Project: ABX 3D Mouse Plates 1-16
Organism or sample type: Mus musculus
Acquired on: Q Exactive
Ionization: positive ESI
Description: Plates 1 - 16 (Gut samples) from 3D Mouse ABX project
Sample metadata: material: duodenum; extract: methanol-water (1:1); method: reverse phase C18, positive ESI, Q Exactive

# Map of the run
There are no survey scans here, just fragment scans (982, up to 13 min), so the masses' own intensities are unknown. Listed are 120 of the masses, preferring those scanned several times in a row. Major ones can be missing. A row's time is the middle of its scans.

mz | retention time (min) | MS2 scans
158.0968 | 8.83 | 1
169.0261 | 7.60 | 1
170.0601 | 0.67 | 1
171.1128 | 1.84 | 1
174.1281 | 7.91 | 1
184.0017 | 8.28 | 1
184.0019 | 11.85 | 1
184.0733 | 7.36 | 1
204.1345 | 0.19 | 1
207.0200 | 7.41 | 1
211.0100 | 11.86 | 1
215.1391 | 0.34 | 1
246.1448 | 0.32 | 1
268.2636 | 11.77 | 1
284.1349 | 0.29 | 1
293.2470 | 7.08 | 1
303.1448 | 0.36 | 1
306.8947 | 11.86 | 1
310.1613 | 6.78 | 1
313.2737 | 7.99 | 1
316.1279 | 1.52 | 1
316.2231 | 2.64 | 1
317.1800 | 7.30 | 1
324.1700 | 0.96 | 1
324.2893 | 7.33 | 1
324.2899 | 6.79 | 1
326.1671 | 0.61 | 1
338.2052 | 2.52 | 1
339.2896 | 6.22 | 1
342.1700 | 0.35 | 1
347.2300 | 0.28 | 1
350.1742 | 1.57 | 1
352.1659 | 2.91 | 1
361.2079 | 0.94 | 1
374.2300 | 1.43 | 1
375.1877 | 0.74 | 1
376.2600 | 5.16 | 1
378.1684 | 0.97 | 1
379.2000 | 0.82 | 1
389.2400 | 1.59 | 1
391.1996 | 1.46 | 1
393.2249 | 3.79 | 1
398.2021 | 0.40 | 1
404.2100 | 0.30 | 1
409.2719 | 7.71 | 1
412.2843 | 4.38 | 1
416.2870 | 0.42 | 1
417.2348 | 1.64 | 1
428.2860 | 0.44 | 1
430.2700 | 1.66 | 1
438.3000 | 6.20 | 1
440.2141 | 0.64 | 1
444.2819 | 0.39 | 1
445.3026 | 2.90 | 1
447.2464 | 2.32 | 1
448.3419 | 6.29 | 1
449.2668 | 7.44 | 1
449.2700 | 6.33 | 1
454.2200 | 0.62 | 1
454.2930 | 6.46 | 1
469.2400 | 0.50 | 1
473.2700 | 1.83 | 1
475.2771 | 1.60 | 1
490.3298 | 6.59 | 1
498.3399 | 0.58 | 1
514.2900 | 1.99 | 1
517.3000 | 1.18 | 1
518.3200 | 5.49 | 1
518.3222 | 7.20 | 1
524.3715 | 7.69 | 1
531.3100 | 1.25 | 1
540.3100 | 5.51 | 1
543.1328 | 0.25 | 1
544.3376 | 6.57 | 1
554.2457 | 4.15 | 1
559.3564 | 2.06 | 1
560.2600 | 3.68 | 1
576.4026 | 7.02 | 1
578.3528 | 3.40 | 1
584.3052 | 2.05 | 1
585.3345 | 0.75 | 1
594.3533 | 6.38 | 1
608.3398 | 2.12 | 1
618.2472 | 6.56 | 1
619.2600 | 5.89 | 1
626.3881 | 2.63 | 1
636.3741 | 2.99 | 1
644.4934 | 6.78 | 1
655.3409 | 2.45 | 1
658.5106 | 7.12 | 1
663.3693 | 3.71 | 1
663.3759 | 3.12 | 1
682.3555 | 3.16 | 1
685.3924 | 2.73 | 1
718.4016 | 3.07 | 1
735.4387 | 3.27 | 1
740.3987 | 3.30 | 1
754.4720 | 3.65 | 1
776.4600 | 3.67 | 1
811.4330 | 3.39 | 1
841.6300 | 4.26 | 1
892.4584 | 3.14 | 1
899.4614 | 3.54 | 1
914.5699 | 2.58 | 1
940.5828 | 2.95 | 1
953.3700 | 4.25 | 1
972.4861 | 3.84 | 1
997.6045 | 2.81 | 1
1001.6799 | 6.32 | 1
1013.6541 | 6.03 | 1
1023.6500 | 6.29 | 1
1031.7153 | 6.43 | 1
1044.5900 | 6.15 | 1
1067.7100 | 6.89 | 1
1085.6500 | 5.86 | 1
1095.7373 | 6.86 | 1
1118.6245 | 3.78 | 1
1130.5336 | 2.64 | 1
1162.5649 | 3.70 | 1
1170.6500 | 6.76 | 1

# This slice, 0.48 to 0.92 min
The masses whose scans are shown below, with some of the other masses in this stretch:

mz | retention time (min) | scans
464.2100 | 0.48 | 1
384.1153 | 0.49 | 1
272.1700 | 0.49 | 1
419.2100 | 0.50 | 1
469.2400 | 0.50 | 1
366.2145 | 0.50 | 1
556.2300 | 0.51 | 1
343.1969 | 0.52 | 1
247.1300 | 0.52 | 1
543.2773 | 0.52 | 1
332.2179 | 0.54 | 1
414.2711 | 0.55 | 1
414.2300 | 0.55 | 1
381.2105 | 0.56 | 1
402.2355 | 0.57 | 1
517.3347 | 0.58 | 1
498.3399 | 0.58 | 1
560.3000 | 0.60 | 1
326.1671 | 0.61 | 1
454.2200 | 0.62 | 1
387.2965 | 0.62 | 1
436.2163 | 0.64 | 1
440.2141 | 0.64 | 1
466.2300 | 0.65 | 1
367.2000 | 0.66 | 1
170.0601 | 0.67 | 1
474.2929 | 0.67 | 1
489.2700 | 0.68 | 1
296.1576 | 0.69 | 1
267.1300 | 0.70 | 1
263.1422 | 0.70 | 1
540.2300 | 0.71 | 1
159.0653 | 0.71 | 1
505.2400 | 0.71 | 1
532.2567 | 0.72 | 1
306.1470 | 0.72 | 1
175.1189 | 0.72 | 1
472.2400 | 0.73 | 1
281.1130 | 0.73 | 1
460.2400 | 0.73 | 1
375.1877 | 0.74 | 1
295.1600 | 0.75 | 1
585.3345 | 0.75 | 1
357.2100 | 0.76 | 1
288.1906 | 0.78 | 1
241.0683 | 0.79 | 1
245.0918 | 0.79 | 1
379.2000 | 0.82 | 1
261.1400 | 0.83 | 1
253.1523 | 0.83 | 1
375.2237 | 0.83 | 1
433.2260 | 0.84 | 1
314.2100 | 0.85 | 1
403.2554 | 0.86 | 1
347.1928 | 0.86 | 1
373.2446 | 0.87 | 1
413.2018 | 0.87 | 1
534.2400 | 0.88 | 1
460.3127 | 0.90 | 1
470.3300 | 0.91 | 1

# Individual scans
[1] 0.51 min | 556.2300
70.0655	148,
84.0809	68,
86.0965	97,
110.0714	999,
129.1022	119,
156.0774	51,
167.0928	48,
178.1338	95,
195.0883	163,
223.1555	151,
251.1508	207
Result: Fragments with one fitting formula: 110.0714 C5H8N3+, 86.0965 C5H12N+, 84.0809 C5H10N+, 70.0655 C4H8N+. Possible markers: 110.0714 (histidine immonium).

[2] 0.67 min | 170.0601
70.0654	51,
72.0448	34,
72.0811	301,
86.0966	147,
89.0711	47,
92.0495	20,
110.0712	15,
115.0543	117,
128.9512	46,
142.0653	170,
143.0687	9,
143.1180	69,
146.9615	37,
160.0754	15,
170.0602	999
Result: Composition C11H8NO+; not identified further.

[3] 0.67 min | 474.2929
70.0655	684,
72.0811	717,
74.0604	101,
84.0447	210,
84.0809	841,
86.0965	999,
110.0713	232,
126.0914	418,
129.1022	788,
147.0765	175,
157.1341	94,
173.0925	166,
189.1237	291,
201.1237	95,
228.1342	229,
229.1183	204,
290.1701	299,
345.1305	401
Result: Ion C21H40N5O7+, likely [M+H]+ of C21H39N5O7; structure open. A better scan would help confirm this.
Fragment ions:
  m/z 70.0655 C4H8N+
  m/z 72.0811 C4H10N+
  m/z 74.0604 C3H8NO+
  m/z 84.0447 C4H6NO+
  m/z 84.0809 C5H10N+
  m/z 86.0965 C5H12N+
  m/z 110.0713 C5H8N3+
  m/z 126.0914 C7H12NO+
  m/z 147.0765 C5H11N2O3+
  m/z 157.1341 C8H17N2O+
  m/z 173.0925 C7H13N2O3+
  m/z 189.1237 C8H17N2O3+
  m/z 201.1237 C9H17N2O3+
  m/z 228.1342 C10H18N3O3+
  m/z 229.1183 C10H17N2O4+
  m/z 290.1701 C12H24N3O5+ loss of C9H16N2O2

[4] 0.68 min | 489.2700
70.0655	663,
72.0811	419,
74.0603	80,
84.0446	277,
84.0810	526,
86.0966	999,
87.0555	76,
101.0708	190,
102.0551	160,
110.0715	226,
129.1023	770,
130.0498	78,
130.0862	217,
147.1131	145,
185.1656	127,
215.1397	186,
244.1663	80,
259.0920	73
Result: Fragments with one fitting formula: 147.1131 C6H15N2O2+, 130.0862 C6H12NO2+, 130.0498 C5H8NO3+, 110.0715 C5H8N3+, 102.0551 C4H8NO2+, 101.0708 C4H9N2O+, 87.0555 C3H7N2O+, 86.0966 C5H12N+, 84.0810 C5H10N+, 84.0446 C4H6NO+, 74.0603 C3H8NO+, 72.0811 C4H10N+, 70.0655 C4H8N+. Possible markers: 110.0715 (histidine immonium), 86.0966 (leucine or isoleucine immonium), 84.0810 (lysine or pipecolate immonium).

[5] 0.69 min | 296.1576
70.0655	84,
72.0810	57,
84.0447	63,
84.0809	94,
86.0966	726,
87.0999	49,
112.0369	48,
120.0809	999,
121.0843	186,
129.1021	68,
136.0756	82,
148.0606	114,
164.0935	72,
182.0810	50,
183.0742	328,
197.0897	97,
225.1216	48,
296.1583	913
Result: Ion C12H23N3NaO4+, likely [M+Na]+ of C12H23N3O4; structure open. A better scan would help confirm this.
Fragment ions:
  m/z 70.0655 C4H8N+
  m/z 72.0810 C4H10N+
  m/z 84.0447 C4H6NO+
  m/z 84.0809 C5H10N+
  m/z 86.0966 C5H12N+
  m/z 112.0369 C3H7NNaO2+ loss of C9H16N2O2
  m/z 120.0809 C8H10N+
  m/z 136.0756 C8H10NO+
  m/z 148.0606 C5H10NO4+ loss of C7H13N2Na
  m/z 182.0810 C9H12NO3+
  m/z 183.0742 C6H12N2NaO3+ loss of C6H11NO
  m/z 197.0897 C7H14N2NaO3+ loss of C5H9NO
  m/z 225.1216 C9H18N2NaO3+ loss of C3H5NO
  m/z 296.1583 C12H23N3NaO4+ (precursor)

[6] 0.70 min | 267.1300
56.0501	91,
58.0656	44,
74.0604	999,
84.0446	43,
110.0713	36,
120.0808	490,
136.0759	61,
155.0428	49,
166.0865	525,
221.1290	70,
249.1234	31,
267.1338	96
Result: Fragments with one fitting formula: 74.0604 C3H8NO+, 56.0501 C3H6N+.

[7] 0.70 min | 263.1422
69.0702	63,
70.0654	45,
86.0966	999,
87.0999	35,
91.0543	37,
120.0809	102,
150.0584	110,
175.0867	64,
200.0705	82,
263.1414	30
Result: [M+H]+ of C11H22N2O3S; probably Leu-met, CSCCC(NC(=O)C(N)CC(C)C)C(=O)O or a near isomer.
Fragment ions:
  m/z 69.0702 C5H9+ loss of C6H14N2O3S
  m/z 70.0654 C4H8N+ loss of C7H15NO3S
  m/z 86.0966 C5H12N+ loss of C6H11NO3S
  m/z 120.0809 C8H10N+
  m/z 150.0584 C5H12NO2S+ loss of C6H11NO
  m/z 263.1414 C11H23N2O3S+ (precursor)
Structure candidates for C11H22N2O3S [M+H]+, most likely first:
  Leu-met, CSCCC(NC(=O)C(N)CC(C)C)C(=O)O: 0.19
  H-Ile-Met-OH, CCC(C)C(N)C(=O)NC(CCSC)C(=O)O: 0.10
  other: 0.71

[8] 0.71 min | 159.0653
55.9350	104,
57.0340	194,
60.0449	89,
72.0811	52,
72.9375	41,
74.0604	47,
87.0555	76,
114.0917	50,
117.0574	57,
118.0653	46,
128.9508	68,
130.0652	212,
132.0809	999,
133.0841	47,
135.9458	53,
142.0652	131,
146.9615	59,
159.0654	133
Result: Ion formula probably C7H11O4+. A better scan would help confirm this.

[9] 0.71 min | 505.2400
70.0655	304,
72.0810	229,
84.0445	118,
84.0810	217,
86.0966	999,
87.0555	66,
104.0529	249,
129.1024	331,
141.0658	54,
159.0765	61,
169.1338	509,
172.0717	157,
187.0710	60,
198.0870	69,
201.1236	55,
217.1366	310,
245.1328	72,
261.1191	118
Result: Fragments with one fitting formula: 172.0717 C6H10N3O3+, 169.1338 C9H17N2O+, 159.0765 C6H11N2O3+, 141.0658 C6H9N2O2+, 87.0555 C3H7N2O+, 86.0966 C5H12N+, 84.0810 C5H10N+, 84.0445 C4H6NO+, 72.0810 C4H10N+, 70.0655 C4H8N+. Possible markers: 86.0966 (leucine or isoleucine immonium), 84.0810 (lysine or pipecolate immonium), 70.0655 (proline immonium).

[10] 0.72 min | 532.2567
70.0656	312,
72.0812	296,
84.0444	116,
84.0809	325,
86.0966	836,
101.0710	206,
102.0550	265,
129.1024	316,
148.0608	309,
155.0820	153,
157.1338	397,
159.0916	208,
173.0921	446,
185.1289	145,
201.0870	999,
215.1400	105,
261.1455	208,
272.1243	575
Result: Fragments with one fitting formula: 173.0921 C7H13N2O3+, 159.0916 C10H11N2+, 157.1338 C8H17N2O+, 155.0820 C7H11N2O2+, 148.0608 C5H10NO4+, 102.0550 C4H8NO2+, 101.0710 C4H9N2O+, 86.0966 C5H12N+, 84.0809 C5H10N+, 84.0444 C4H6NO+, 72.0812 C4H10N+, 70.0656 C4H8N+. Possible markers: 159.0916 (tryptophan immonium), 86.0966 (leucine or isoleucine immonium), 84.0809 (lysine or pipecolate immonium).

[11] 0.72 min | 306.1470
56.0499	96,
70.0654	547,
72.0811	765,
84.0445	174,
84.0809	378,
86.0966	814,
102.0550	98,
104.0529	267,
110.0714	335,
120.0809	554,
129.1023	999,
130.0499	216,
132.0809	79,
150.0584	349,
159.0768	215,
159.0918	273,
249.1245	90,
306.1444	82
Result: Ion formula probably C15H20N3O4+.
Fragment ions:
  m/z 56.0499 C3H6N+
  m/z 70.0654 C4H8N+
  m/z 72.0811 C4H10N+
  m/z 84.0445 C4H6NO+
  m/z 84.0809 C5H10N+
  m/z 86.0966 C5H12N+
  m/z 102.0550 C4H8NO2+
  m/z 110.0714 C5H8N3+ loss of C10H12O4
  m/z 120.0809 C8H10N+ loss of C7H10N2O4
  m/z 130.0499 C5H8NO3+ loss of C10H12N2O
  m/z 132.0809 C9H10N+ loss of C6H10N2O4
  m/z 159.0768 C6H11N2O3+ loss of C9H9NO
  m/z 159.0918 C10H11N2+ loss of C5H9NO4
  m/z 249.1245 C13H17N2O3+ loss of C2H3NO
  m/z 306.1444 C15H20N3O4+ (precursor)

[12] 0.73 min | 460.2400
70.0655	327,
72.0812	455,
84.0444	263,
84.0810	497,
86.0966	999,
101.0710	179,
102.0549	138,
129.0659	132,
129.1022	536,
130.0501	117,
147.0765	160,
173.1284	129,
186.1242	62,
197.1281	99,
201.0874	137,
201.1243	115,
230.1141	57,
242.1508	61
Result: Ion C19H34N5O8+, likely [M+H]+ of C19H33N5O8; structure open.
Fragment ions:
  m/z 70.0655 C4H8N+
  m/z 72.0812 C4H10N+
  m/z 84.0444 C4H6NO+
  m/z 84.0810 C5H10N+
  m/z 86.0966 C5H12N+
  m/z 101.0710 C4H9N2O+
  m/z 102.0549 C4H8NO2+
  m/z 129.0659 C5H9N2O2+
  m/z 130.0501 C5H8NO3+
  m/z 147.0765 C5H11N2O3+
  m/z 173.1284 C8H17N2O2+
  m/z 186.1242 C8H16N3O2+
  m/z 197.1281 C10H17N2O2+
  m/z 201.0874 C8H13N2O4+
  m/z 201.1243 C9H17N2O3+
  m/z 230.1141 C9H16N3O4+
  m/z 242.1508 C11H20N3O3+

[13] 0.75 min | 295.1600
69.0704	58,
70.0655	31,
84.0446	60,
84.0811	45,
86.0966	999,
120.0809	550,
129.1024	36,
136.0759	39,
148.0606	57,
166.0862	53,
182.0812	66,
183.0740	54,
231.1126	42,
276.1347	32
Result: Fragments with one fitting formula: 148.0606 C5H10NO4+, 120.0809 C8H10N+, 86.0966 C5H12N+, 84.0446 C4H6NO+, 69.0704 C5H9+. Possible markers: 120.0809 (phenylalanine immonium), 86.0966 (leucine or isoleucine immonium).

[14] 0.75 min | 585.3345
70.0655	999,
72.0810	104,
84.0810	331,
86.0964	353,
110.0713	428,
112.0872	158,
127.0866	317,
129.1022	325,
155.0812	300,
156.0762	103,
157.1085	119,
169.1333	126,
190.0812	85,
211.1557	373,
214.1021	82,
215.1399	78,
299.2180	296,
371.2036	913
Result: Ion C25H45N8O8+, likely [M+H]+ of C25H44N8O8; structure open. Class: Polypeptides.
Fragment ions:
  m/z 70.0655 C4H8N+
  m/z 72.0810 C4H10N+
  m/z 84.0810 C5H10N+
  m/z 86.0964 C5H12N+
  m/z 110.0713 C5H8N3+
  m/z 112.0872 C5H10N3+
  m/z 127.0866 C6H11N2O+
  m/z 155.0812 C7H11N2O2+
  m/z 156.0762 C6H10N3O2+
  m/z 157.1085 C6H13N4O+
  m/z 169.1333 C9H17N2O+
  m/z 211.1557 C10H19N4O+
  m/z 215.1399 C10H19N2O3+
  m/z 299.2180 C13H27N6O2+
  m/z 371.2036 C15H27N6O5+

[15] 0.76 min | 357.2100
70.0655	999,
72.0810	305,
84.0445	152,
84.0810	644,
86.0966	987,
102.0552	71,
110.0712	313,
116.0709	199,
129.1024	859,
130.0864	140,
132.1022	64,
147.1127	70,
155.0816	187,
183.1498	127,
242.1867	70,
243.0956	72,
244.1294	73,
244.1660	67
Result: Fragments with one fitting formula: 155.0816 C7H11N2O2+, 147.1127 C6H15N2O2+, 132.1022 C6H14NO2+, 130.0864 C6H12NO2+, 116.0709 C5H10NO2+, 110.0712 C5H8N3+, 102.0552 C4H8NO2+, 86.0966 C5H12N+, 84.0810 C5H10N+, 84.0445 C4H6NO+, 72.0810 C4H10N+, 70.0655 C4H8N+. Possible markers: 110.0712 (histidine immonium), 86.0966 (leucine or isoleucine immonium), 84.0810 (lysine or pipecolate immonium).

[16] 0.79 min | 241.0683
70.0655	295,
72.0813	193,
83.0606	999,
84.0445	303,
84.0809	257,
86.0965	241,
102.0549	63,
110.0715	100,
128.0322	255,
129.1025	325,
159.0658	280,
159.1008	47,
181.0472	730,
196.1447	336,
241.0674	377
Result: Neutral losses: C2H4O2 to 181.0472. Fragments with one fitting formula: 110.0715 C5H8N3+, 102.0549 C4H8NO2+, 84.0445 C4H6NO+, 83.0606 C4H7N2+, 70.0655 C4H8N+. Possible markers: 84.0445 (glutamate or glutamine fragment), 70.0655 (proline immonium).

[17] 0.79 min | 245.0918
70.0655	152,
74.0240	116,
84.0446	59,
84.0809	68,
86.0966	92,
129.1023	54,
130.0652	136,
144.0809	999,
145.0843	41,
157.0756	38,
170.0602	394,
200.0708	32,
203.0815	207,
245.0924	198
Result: Ion formula probably C13H13N2O3+. A better scan would help confirm this.
Fragment ions:
  m/z 70.0655 C4H8N+ loss of C9H5NO3
  m/z 74.0240 C2H4NO2+ loss of C11H9NO
  m/z 84.0446 C4H6NO+ loss of C9H7NO2
  m/z 130.0652 C9H8N+ loss of C4H5NO3
  m/z 144.0809 C10H10N+ loss of C3H3NO3
  m/z 170.0602 C11H8NO+ loss of C2H5NO2
  m/z 203.0815 C11H11N2O2+ loss of C2H2O
  m/z 245.0924 C13H13N2O3+ (precursor)
Structure candidates for C13H12N2O3 [M+H]+, most likely first:
  2-[2-(1H-indol-3-yl)-4-oxoazetidin-1-yl]acetic acid, O=C(O)CN1C(=O)CC1c1c[nH]c2ccccc12: 0.09
  O=Cn1c2c(c3ccccc31)CC(C(=O)O)NC2: 0.06
  other: 0.85

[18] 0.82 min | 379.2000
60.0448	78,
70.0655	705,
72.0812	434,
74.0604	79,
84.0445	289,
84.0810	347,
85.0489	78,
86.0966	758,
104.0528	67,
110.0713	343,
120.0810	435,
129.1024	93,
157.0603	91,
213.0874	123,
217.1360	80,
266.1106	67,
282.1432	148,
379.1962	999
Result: Fragments with one fitting formula: 157.0603 C6H9N2O3+, 120.0810 C8H10N+, 110.0713 C5H8N3+, 86.0966 C5H12N+, 84.0810 C5H10N+, 84.0445 C4H6NO+, 74.0604 C3H8NO+, 72.0812 C4H10N+, 70.0655 C4H8N+, 60.0448 C2H6NO+. Possible markers: 120.0810 (phenylalanine immonium), 110.0713 (histidine immonium), 86.0966 (leucine or isoleucine immonium).

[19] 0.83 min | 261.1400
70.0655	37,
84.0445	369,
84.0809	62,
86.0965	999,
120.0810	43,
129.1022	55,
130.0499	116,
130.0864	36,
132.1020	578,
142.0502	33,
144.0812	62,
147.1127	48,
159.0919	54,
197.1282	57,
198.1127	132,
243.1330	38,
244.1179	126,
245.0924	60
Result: Fragments with one fitting formula: 132.1020 C6H14NO2+, 86.0965 C5H12N+, 84.0809 C5H10N+, 84.0445 C4H6NO+. Possible markers: 86.0965 (leucine or isoleucine immonium), 84.0445 (glutamate or glutamine fragment).

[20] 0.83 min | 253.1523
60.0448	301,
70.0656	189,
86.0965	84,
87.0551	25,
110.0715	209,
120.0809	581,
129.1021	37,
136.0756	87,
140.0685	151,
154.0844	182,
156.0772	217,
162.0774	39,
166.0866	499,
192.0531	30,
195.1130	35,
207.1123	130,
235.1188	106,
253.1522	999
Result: Ion C11H22N2NaO3+, likely [M+Na]+ of C11H22N2O3; structure open.
Fragment ions:
  m/z 60.0448 C2H6NO+ loss of C9H16NNaO2
  m/z 70.0656 C4H8N+ loss of C7H14NNaO3
  m/z 86.0965 C5H12N+ loss of C6H10NNaO3
  m/z 87.0551 C3H7N2O+ loss of C8H15NaO2
  m/z 120.0809 C8H10N+
  m/z 136.0756 C8H10NO+
  m/z 140.0685 C5H11NNaO2+ loss of C6H11NO
  m/z 154.0844 C6H13NNaO2+ loss of C5H9NO
  m/z 166.0866 C9H12NO2+
  m/z 253.1522 C11H22N2NaO3+ (precursor)

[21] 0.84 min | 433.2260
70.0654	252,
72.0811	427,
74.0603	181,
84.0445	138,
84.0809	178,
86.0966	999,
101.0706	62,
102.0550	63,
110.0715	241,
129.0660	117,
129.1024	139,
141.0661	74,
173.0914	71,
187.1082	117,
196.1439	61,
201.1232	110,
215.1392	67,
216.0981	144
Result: Fragments with one fitting formula: 141.0661 C6H9N2O2+, 129.0660 C5H9N2O2+, 110.0715 C5H8N3+, 102.0550 C4H8NO2+, 101.0706 C4H9N2O+, 86.0966 C5H12N+, 84.0809 C5H10N+, 84.0445 C4H6NO+, 74.0603 C3H8NO+, 72.0811 C4H10N+, 70.0654 C4H8N+. Possible markers: 110.0715 (histidine immonium), 86.0966 (leucine or isoleucine immonium), 84.0809 (lysine or pipecolate immonium).

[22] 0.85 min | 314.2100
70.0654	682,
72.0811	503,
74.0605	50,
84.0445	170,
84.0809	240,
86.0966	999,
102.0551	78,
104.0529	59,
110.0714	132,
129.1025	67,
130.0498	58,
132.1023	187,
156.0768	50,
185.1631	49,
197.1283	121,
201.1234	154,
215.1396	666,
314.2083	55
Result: Ion C15H28N3O4+, likely [M+H]+ of C15H27N3O4; structure open.
Fragment ions:
  m/z 70.0654 C4H8N+
  m/z 72.0811 C4H10N+
  m/z 74.0605 C3H8NO+
  m/z 84.0445 C4H6NO+
  m/z 84.0809 C5H10N+
  m/z 86.0966 C5H12N+
  m/z 102.0551 C4H8NO2+
  m/z 110.0714 C5H8N3+
  m/z 130.0498 C5H8NO3+ loss of C10H20N2O
  m/z 132.1023 C6H14NO2+ loss of C9H14N2O2
  m/z 156.0768 C6H10N3O2+ loss of C9H18O2
  m/z 197.1283 C10H17N2O2+ loss of C5H11NO2
  m/z 201.1234 C9H17N2O3+ loss of C6H11NO
  m/z 215.1396 C10H19N2O3+ loss of C5H9NO
  m/z 314.2083 C15H28N3O4+ (precursor)

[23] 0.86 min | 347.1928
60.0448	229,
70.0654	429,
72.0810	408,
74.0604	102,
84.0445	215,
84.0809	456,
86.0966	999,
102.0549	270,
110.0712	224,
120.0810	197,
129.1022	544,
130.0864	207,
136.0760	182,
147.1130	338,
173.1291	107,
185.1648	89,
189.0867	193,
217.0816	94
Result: Ion C14H27N4O6+, likely [M+H]+ of C14H26N4O6; structure open.
Fragment ions:
  m/z 60.0448 C2H6NO+
  m/z 70.0654 C4H8N+
  m/z 72.0810 C4H10N+
  m/z 74.0604 C3H8NO+
  m/z 84.0445 C4H6NO+
  m/z 84.0809 C5H10N+
  m/z 86.0966 C5H12N+
  m/z 102.0549 C4H8NO2+
  m/z 110.0712 C5H8N3+
  m/z 120.0810 C8H10N+
  m/z 130.0864 C6H12NO2+
  m/z 136.0760 C8H10NO+
  m/z 147.1130 C6H15N2O2+
  m/z 173.1291 C8H17N2O2+ loss of C6H10N2O4
  m/z 185.1648 C10H21N2O+ loss of C4H6N2O5
  m/z 189.0867 C7H13N2O4+ loss of C7H14N2O2
  m/z 217.0816 C8H13N2O5+ loss of C6H14N2O

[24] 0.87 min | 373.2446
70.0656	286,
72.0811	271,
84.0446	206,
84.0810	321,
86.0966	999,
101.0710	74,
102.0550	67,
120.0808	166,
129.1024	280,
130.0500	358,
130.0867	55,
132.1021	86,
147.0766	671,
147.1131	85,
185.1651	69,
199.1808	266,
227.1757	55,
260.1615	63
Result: [M+H]+ of C17H32N4O5; a weak lead is Ile-Ile-Gln, CCC(C)C(N)C(=O)NC(C(=O)NC(CCC(N)=O)C(=O)O)C(C)CC or something close to it.
Fragment ions:
  m/z 70.0656 C4H8N+
  m/z 72.0811 C4H10N+
  m/z 84.0446 C4H6NO+
  m/z 84.0810 C5H10N+
  m/z 86.0966 C5H12N+
  m/z 101.0710 C4H9N2O+
  m/z 102.0550 C4H8NO2+
  m/z 120.0808 C8H10N+
  m/z 130.0500 C5H8NO3+
  m/z 130.0867 C6H12NO2+
  m/z 132.1021 C6H14NO2+
  m/z 147.0766 C5H11N2O3+
  m/z 147.1131 C6H15N2O2+
  m/z 185.1651 C10H21N2O+ loss of C7H12N2O4
  m/z 199.1808 C11H23N2O+ loss of C6H10N2O4
  m/z 227.1757 C12H23N2O2+ loss of C5H10N2O3
  m/z 260.1615 C11H22N3O4+ loss of C6H11NO
Structure candidates for C17H32N4O5 [M+H]+, most likely first:
  Ile-Ile-Gln, CCC(C)C(N)C(=O)NC(C(=O)NC(CCC(N)=O)C(=O)O)C(C)CC: 0.16
  Ile-Leu-Gln, CCC(C)C(N)C(=O)NC(CC(C)C)C(=O)NC(CCC(N)=O)C(=O)O: 0.05
  Leu-Ile-Gln, CCC(C)C(NC(=O)C(N)CC(C)C)C(=O)NC(CCC(N)=O)C(=O)O: 0.04
  Leu-Leu-Gln, CC(C)CC(N)C(=O)NC(CC(C)C)C(=O)NC(CCC(N)=O)C(=O)O: 0.04
  other: 0.71

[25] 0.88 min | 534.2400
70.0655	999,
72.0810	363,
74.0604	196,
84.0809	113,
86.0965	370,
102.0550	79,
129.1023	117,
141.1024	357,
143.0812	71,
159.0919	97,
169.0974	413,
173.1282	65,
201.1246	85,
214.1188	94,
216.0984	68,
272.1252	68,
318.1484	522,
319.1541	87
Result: Ion formula probably C21H37N6O8S+. The selected precursor is its M+1 isotope peak.

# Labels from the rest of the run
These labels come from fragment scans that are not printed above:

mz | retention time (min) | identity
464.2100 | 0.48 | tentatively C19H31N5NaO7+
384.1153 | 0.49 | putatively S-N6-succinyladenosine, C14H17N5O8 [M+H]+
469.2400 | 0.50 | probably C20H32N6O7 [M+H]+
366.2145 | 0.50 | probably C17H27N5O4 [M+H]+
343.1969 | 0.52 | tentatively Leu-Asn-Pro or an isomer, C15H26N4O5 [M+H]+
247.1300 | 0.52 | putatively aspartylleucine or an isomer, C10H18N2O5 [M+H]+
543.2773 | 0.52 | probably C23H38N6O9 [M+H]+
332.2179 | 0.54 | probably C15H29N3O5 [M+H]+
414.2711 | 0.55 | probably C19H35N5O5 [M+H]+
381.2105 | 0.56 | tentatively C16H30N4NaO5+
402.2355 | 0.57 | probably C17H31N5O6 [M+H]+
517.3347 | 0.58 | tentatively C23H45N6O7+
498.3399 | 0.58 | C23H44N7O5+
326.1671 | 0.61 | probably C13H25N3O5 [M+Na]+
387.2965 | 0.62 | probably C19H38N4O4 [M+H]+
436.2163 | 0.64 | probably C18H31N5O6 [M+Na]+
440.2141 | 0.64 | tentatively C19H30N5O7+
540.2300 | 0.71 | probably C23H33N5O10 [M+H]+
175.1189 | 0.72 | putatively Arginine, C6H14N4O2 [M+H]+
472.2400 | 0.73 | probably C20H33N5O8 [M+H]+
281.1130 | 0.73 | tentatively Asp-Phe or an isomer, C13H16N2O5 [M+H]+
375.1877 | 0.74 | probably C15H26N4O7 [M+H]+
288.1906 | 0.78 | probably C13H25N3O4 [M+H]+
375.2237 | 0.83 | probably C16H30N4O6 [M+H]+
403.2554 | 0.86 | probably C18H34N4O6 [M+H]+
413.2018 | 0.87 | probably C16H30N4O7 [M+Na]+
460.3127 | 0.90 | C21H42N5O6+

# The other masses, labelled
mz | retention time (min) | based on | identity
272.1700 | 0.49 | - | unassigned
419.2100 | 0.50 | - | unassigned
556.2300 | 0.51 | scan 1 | unassigned
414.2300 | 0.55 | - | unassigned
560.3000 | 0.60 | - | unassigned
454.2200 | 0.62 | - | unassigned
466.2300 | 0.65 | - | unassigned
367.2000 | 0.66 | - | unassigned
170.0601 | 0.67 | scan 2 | probably C11H8NO+
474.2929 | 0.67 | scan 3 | probably C21H39N5O7 [M+H]+
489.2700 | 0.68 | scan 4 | unassigned
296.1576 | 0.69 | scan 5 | probably C12H23N3O4 [M+Na]+
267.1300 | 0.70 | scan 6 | unassigned
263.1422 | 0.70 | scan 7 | likely Leu-met or an isomer, C11H22N2O3S [M+H]+
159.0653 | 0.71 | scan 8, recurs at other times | tentatively C7H11O4+ (perhaps background, or a peak's tail)
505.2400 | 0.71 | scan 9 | unassigned
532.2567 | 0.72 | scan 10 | unassigned
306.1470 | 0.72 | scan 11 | tentatively C15H20N3O4+
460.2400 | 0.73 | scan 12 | probably C19H33N5O8 [M+H]+
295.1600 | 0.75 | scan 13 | unassigned
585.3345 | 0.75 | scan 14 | probably C25H44N8O8 [M+H]+
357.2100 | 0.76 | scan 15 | unassigned
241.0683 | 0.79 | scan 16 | unassigned
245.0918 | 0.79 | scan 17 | tentatively C13H13N2O3+
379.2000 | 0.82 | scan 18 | unassigned
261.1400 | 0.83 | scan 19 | unassigned
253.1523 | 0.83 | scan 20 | probably C11H22N2O3 [M+Na]+
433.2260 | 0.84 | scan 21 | unassigned
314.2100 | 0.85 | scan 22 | probably C15H27N3O4 [M+H]+
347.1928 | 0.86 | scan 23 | probably C14H26N4O6 [M+H]+
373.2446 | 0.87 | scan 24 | tentatively Ile-Ile-Gln or an isomer, C17H32N4O5 [M+H]+
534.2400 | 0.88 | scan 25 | perhaps an isotope peak of C21H37N6O8S+
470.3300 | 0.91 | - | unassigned